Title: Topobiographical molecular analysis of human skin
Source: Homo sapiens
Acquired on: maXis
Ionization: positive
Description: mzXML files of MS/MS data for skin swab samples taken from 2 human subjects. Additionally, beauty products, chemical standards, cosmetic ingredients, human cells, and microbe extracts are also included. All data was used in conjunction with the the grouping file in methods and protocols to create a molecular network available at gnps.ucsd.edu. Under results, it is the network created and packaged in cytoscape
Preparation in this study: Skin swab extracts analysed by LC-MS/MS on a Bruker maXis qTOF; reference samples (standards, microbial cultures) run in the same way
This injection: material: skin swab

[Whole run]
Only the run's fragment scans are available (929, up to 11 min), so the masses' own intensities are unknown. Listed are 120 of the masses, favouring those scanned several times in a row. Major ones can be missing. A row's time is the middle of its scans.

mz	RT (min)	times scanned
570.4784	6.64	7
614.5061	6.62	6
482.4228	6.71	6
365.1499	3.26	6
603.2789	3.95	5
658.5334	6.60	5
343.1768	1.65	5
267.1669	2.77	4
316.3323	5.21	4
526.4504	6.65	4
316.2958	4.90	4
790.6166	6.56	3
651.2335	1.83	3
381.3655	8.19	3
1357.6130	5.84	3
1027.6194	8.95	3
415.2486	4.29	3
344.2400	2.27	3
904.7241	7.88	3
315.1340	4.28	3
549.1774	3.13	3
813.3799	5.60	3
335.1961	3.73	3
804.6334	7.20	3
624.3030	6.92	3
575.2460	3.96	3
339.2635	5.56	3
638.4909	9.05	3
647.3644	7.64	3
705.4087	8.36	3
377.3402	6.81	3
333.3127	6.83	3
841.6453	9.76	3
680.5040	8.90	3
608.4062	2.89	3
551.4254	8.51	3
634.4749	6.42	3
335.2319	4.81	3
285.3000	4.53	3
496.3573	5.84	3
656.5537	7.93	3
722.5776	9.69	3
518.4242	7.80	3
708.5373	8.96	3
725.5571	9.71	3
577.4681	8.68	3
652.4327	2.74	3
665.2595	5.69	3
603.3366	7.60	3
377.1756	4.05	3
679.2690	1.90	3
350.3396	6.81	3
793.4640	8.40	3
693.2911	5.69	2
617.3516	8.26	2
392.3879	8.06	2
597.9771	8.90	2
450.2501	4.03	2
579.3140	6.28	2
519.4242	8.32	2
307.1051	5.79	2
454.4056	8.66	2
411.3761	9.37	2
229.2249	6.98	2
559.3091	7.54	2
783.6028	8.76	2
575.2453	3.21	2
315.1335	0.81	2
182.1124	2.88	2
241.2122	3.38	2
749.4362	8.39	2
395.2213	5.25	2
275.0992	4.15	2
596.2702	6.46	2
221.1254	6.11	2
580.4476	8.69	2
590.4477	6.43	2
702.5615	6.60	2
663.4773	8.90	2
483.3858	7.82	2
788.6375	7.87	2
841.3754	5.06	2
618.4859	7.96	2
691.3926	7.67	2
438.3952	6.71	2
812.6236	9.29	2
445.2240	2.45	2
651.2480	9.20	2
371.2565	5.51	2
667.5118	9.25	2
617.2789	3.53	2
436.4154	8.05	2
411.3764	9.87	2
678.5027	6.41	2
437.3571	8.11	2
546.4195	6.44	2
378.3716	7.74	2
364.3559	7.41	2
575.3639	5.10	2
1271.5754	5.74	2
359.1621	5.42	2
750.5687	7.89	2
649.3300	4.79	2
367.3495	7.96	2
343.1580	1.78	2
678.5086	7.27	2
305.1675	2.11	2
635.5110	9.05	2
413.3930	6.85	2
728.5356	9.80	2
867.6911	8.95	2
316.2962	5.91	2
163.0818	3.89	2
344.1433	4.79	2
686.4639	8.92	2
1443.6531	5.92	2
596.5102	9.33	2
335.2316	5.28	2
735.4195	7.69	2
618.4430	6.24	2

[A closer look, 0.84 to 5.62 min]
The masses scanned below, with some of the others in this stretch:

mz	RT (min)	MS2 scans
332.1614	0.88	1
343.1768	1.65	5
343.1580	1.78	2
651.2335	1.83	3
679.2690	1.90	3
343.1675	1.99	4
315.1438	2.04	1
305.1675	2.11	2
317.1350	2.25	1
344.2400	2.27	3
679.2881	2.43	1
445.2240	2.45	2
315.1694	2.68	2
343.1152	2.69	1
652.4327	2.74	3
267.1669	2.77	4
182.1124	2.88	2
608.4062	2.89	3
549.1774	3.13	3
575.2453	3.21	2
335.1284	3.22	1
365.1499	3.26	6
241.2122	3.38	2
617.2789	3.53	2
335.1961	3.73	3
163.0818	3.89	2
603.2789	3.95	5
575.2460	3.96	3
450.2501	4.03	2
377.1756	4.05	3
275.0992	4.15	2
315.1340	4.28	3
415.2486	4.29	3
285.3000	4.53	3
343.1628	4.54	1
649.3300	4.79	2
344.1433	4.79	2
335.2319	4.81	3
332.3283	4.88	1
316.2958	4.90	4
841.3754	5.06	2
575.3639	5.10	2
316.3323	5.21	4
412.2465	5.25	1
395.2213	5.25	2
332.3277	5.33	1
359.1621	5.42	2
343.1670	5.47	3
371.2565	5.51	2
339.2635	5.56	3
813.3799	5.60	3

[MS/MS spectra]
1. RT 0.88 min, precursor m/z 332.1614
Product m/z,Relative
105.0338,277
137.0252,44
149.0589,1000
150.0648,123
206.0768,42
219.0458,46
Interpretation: Ion formula probably C16H27ClNO4+. This spectrum alone may not be enough to confirm it.
Assigned peaks: 105.0338 C7H5O+ | 149.0589 C9H9O2+
Structure candidates for C16H23ClO4 [M+NH4]+, most likely first: O=C(OCCOCCOCCCCCCl)c1ccccc1 (in silico), p=0.12 | something else, p=0.88

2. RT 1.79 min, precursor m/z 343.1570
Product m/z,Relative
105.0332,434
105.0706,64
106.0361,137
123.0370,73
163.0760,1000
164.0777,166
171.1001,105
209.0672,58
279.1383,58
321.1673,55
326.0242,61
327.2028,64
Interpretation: [M+H]+ of C20H22O5; probably Di(propylene glycol) dibenzoate, CC(COCC(C)OC(=O)c1ccccc1)OC(=O)c1ccccc1 or a near isomer. Class: Benzene and substituted derivatives.
Assigned peaks: 105.0332 C7H5O+ | 105.0706 C8H9+ | 163.0760 C10H11O2+ | 171.1001 C9H15O3+ | 279.1383 C19H19O2+
Structure candidates for C20H22O5 [M+H]+, most likely first: Di(propylene glycol) dibenzoate, CC(COCC(C)OC(=O)c1ccccc1)OC(=O)c1ccccc1, p=0.30 | 2-(2-benzoyloxypropoxy)propyl benzoate, CC(COC(=O)c1ccccc1)OCC(C)OC(=O)c1ccccc1, p=0.11 | 3-(3-benzoyloxypropoxy)propyl benzoate, O=C(OCCCOCCCOC(=O)c1ccccc1)c1ccccc1, p=0.10 | 2-(1-benzoyloxypropan-2-yloxy)propyl benzoate, CC(COC(=O)c1ccccc1)OC(C)COC(=O)c1ccccc1, p=0.09 | something else, p=0.40

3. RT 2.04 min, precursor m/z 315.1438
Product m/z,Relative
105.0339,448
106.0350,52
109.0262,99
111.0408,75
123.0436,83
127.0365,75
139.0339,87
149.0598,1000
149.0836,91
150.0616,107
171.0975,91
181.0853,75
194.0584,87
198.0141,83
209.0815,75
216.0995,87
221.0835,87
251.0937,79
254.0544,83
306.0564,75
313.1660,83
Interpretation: Ion formula probably C15H23O7+. Another ion of the same compound would help confirm this.
Assigned peaks: 105.0339 C7H5O+ | 109.0262 C6H5O2+ | 123.0436 C7H7O2+ | 127.0365 C6H7O3+ | 149.0598 C9H9O2+ | 181.0853 C10H13O3+ | 209.0815 C11H13O4+

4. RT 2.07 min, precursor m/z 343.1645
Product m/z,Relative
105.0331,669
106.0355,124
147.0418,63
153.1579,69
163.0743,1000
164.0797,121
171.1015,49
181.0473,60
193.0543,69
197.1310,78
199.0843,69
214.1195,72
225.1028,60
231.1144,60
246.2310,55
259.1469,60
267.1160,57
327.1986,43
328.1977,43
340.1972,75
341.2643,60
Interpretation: Ion formula probably C19H23N2O4+. A better scan would help confirm this.
Assigned peaks: 105.0331 C7H5O+ | 147.0418 C9H7O2+ | 163.0743 C10H11O2+ | 171.1015 C9H15O3+ | 181.0473 C9H9O4+ | 197.1310 C15H17+ | 199.0843 C12H11N2O+ | 214.1195 C14H16NO+ | 225.1028 C14H13N2O+ | 231.1144 C18H15+

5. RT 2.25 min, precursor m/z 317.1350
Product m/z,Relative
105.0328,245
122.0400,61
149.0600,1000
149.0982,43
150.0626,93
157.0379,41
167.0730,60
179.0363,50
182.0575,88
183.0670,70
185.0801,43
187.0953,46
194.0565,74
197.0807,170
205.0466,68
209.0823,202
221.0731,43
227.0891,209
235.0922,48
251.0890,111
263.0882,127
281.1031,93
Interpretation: Ion C18H21O5+, likely [M+H]+ of C18H20O5; structure open. A better scan would help confirm this.
Assigned peaks: 105.0328 C7H5O+ | 149.0600 C9H9O2+ | 185.0801 C9H13O4+ | 187.0953 C9H15O4+ | 197.0807 C10H13O4+ | 205.0466 C11H9O4+ | 227.0891 C11H15O5+ | 251.0890 C13H15O5+ | 263.0882 C14H15O5+

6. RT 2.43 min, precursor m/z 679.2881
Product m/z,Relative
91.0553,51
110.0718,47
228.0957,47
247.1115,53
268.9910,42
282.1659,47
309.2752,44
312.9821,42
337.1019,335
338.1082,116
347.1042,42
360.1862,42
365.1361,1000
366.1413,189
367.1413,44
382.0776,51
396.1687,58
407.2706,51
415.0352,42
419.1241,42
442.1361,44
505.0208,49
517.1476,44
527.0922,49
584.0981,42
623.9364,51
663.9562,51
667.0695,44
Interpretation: Ion formula probably C32H48NaO14+. Another ion of the same compound would help confirm this.
Assigned peaks: 91.0553 C7H7+ | 419.1241 C19H24NaO9+

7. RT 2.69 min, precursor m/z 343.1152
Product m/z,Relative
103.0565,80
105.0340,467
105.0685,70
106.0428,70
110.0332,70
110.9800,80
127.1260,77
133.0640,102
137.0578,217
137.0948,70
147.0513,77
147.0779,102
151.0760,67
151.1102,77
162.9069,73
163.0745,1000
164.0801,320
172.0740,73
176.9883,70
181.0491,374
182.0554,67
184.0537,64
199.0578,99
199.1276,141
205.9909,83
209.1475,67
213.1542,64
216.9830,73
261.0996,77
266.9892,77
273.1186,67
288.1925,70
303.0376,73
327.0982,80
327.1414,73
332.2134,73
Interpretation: Ion formula probably C19H19O6+. A better scan would help confirm this.
Assigned peaks: 105.0340 C7H5O+ | 105.0685 C8H9+ | 133.0640 C9H9O+ | 137.0578 C8H9O2+ | 137.0948 C9H13O+ | 147.0779 C10H11O+ | 151.0760 C9H11O2+ | 163.0745 C10H11O2+ | 181.0491 C9H9O4+ | 199.0578 C9H11O5+

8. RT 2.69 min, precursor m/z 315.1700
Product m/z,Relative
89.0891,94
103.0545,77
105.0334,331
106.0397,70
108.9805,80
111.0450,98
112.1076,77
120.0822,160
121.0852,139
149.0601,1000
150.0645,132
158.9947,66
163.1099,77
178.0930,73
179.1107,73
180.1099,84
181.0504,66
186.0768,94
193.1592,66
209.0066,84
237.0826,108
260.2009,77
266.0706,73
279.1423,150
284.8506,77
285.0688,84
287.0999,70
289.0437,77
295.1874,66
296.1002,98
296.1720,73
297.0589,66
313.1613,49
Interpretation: Ion formula probably C18H23N2O3+.
Assigned peaks: 103.0545 C8H7+ | 105.0334 C7H5O+ | 111.0450 C6H7O2+ | 121.0852 C5H13O3+ | 149.0601 C9H9O2+ | 163.1099 C11H15O+

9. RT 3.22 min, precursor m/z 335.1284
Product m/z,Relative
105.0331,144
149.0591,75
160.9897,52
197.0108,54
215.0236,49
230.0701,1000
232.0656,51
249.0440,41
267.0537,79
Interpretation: Ion formula probably C19H20NaO4+. Another ion of the same compound would help confirm this.
Assigned peaks: 105.0331 C7H5O+ | 149.0591 C9H9O2+

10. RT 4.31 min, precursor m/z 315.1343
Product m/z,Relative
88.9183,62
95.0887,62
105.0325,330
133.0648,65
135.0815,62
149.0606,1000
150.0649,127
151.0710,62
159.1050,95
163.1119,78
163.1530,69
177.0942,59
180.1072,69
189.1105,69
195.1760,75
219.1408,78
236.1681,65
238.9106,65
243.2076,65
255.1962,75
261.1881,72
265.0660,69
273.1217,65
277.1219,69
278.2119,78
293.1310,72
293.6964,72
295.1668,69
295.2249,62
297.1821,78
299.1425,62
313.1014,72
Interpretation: Ion formula probably C17H19N2O4+.
Assigned peaks: 105.0325 C7H5O+ | 133.0648 C9H9O+ | 135.0815 C9H11O+ | 149.0606 C9H9O2+ | 163.1119 C11H15O+ | 273.1217 C15H17N2O3+

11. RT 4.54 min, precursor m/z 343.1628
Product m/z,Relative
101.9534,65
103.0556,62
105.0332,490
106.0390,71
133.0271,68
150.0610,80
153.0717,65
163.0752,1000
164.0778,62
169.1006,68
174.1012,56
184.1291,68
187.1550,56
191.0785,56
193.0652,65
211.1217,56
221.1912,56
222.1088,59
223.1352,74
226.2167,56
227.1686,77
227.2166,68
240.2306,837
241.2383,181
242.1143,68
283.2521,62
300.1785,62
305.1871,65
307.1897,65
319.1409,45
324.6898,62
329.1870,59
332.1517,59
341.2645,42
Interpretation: Ion C19H23N2O4+, likely [M+H]+ of C19H22N2O4; structure open. A better scan would help confirm this.
Assigned peaks: 105.0332 C7H5O+ | 133.0271 C8H5O2+ | 163.0752 C10H11O2+ | 169.1006 C13H13+ | 191.0785 C10H11N2O2+ | 193.0652 C14H9O+ | 211.1217 C14H15N2+ | 222.1088 C12H16NO3+ | 242.1143 C15H16NO2+

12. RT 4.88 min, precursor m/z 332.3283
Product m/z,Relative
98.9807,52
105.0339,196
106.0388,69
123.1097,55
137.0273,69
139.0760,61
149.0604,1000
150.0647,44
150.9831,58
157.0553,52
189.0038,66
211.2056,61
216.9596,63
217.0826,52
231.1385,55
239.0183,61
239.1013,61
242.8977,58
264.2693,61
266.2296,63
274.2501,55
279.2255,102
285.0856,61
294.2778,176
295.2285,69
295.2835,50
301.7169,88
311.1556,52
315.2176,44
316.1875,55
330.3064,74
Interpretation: Ion formula probably C23H42N+. A better scan would help confirm this. Much of the strong signal is not assigned to this ion.

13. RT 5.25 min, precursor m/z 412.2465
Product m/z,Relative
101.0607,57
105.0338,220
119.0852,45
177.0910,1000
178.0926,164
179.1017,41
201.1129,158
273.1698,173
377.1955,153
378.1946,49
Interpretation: Ion formula probably C25H34NO4+.
Assigned peaks: 101.0607 C5H9O2+ | 105.0338 C7H5O+ | 119.0852 C9H11+ | 177.0910 C11H13O2+ | 201.1129 C10H17O4+

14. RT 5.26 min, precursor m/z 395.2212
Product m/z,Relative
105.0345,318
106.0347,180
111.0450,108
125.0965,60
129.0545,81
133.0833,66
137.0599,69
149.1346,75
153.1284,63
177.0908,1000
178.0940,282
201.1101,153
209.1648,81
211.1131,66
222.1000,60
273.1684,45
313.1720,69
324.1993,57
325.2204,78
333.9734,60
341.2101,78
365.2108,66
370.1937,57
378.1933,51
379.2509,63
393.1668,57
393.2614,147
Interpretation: Ion formula probably C25H31O4+. A better scan would help confirm this.
Assigned peaks: 105.0345 C7H5O+ | 111.0450 C6H7O2+ | 125.0965 C8H13O+ | 129.0545 C6H9O3+ | 137.0599 C8H9O2+ | 153.1284 C10H17O+ | 177.0908 C11H13O2+ | 201.1101 C10H17O4+ | 341.2101 C22H29O3+ | 365.2108 C24H29O3+

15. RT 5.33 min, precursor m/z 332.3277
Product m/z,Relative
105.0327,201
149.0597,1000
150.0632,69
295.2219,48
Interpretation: Ion formula probably C23H42N+. A better scan would help confirm this. Much of the strong signal is not assigned to this ion.

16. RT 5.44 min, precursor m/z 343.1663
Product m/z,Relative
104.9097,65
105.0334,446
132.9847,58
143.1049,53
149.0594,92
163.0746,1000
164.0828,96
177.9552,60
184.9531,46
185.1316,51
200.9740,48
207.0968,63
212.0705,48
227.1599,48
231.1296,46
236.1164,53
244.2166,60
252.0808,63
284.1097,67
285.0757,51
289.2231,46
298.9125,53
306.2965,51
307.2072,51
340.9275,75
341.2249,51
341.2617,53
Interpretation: Ion C19H23N2O4+, likely [M+H]+ of C19H22N2O4; structure open.
Assigned peaks: 105.0334 C7H5O+ | 143.1049 C8H15O2+ | 149.0594 C9H9O2+ | 163.0746 C10H11O2+ | 185.1316 C14H17+ | 212.0705 C13H10NO2+

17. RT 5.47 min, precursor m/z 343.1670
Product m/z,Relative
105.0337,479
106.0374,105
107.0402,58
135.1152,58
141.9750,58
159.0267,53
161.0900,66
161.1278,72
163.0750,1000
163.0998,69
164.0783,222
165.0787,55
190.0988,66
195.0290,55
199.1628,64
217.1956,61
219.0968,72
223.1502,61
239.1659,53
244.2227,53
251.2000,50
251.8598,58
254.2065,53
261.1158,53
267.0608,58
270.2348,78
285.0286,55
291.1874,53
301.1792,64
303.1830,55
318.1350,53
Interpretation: Ion formula probably C19H23N2O4+.
Assigned peaks: 105.0337 C7H5O+ | 135.1152 C10H15+ | 161.0900 C6H13N2O3+ | 161.1278 C7H17N2O2+ | 163.0750 C10H11O2+

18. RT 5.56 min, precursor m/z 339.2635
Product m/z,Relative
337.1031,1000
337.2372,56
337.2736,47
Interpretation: Ion formula probably C19H35N2O3+. Another ion of the same compound would help confirm this. Much of the strong signal is not assigned to this ion.

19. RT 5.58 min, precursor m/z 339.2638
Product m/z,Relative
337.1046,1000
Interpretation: Ion formula probably C19H35N2O3+. Another ion of the same compound would help confirm this. Much of the strong signal is not assigned to this ion.

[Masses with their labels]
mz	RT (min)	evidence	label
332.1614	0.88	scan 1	tentatively C16H27ClNO4+
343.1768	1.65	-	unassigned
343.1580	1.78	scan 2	likely Di(propylene glycol) dibenzoate or an isomer, C20H22O5 [M+H]+, usually a lab contaminant
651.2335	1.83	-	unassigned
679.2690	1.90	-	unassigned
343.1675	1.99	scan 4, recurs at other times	tentatively C19H23N2O4+ (perhaps background, or a peak's tail)
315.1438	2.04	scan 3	tentatively C15H23O7+
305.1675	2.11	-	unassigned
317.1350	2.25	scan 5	probably C18H20O5 [M+H]+
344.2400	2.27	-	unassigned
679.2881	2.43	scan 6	tentatively C32H48NaO14+
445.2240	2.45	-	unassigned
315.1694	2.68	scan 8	tentatively C18H23N2O3+
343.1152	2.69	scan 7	tentatively C19H19O6+
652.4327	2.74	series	likely an ethoxylated polymer, one of a series 44.026 Da apart in neutral mass
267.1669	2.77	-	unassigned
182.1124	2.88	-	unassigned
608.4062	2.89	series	likely an ethoxylated polymer, one of a series 44.026 Da apart in neutral mass
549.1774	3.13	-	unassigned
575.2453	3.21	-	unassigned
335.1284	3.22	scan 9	tentatively C19H20NaO4+
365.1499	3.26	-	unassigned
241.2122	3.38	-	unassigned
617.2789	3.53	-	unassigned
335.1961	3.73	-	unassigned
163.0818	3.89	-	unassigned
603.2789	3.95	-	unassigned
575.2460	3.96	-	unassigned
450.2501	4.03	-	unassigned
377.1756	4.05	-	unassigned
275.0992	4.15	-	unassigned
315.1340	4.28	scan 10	tentatively C17H19N2O4+
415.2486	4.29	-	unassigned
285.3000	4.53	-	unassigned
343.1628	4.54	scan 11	probably C19H22N2O4 [M+H]+
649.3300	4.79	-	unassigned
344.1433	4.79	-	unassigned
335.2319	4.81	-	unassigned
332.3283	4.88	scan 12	tentatively C23H42N+ (the spectrum may be mixed)
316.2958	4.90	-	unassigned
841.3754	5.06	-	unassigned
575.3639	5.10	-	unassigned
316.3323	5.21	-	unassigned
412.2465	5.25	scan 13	tentatively C25H34NO4+
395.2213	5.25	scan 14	tentatively C25H31O4+
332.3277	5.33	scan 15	tentatively C23H42N+ (the spectrum may be mixed)
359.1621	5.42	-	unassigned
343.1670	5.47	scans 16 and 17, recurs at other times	probably C19H22N2O4 [M+H]+ (perhaps background, or a peak's tail)
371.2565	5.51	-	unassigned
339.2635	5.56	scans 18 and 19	tentatively C19H35N2O3+ (the spectrum may be mixed)
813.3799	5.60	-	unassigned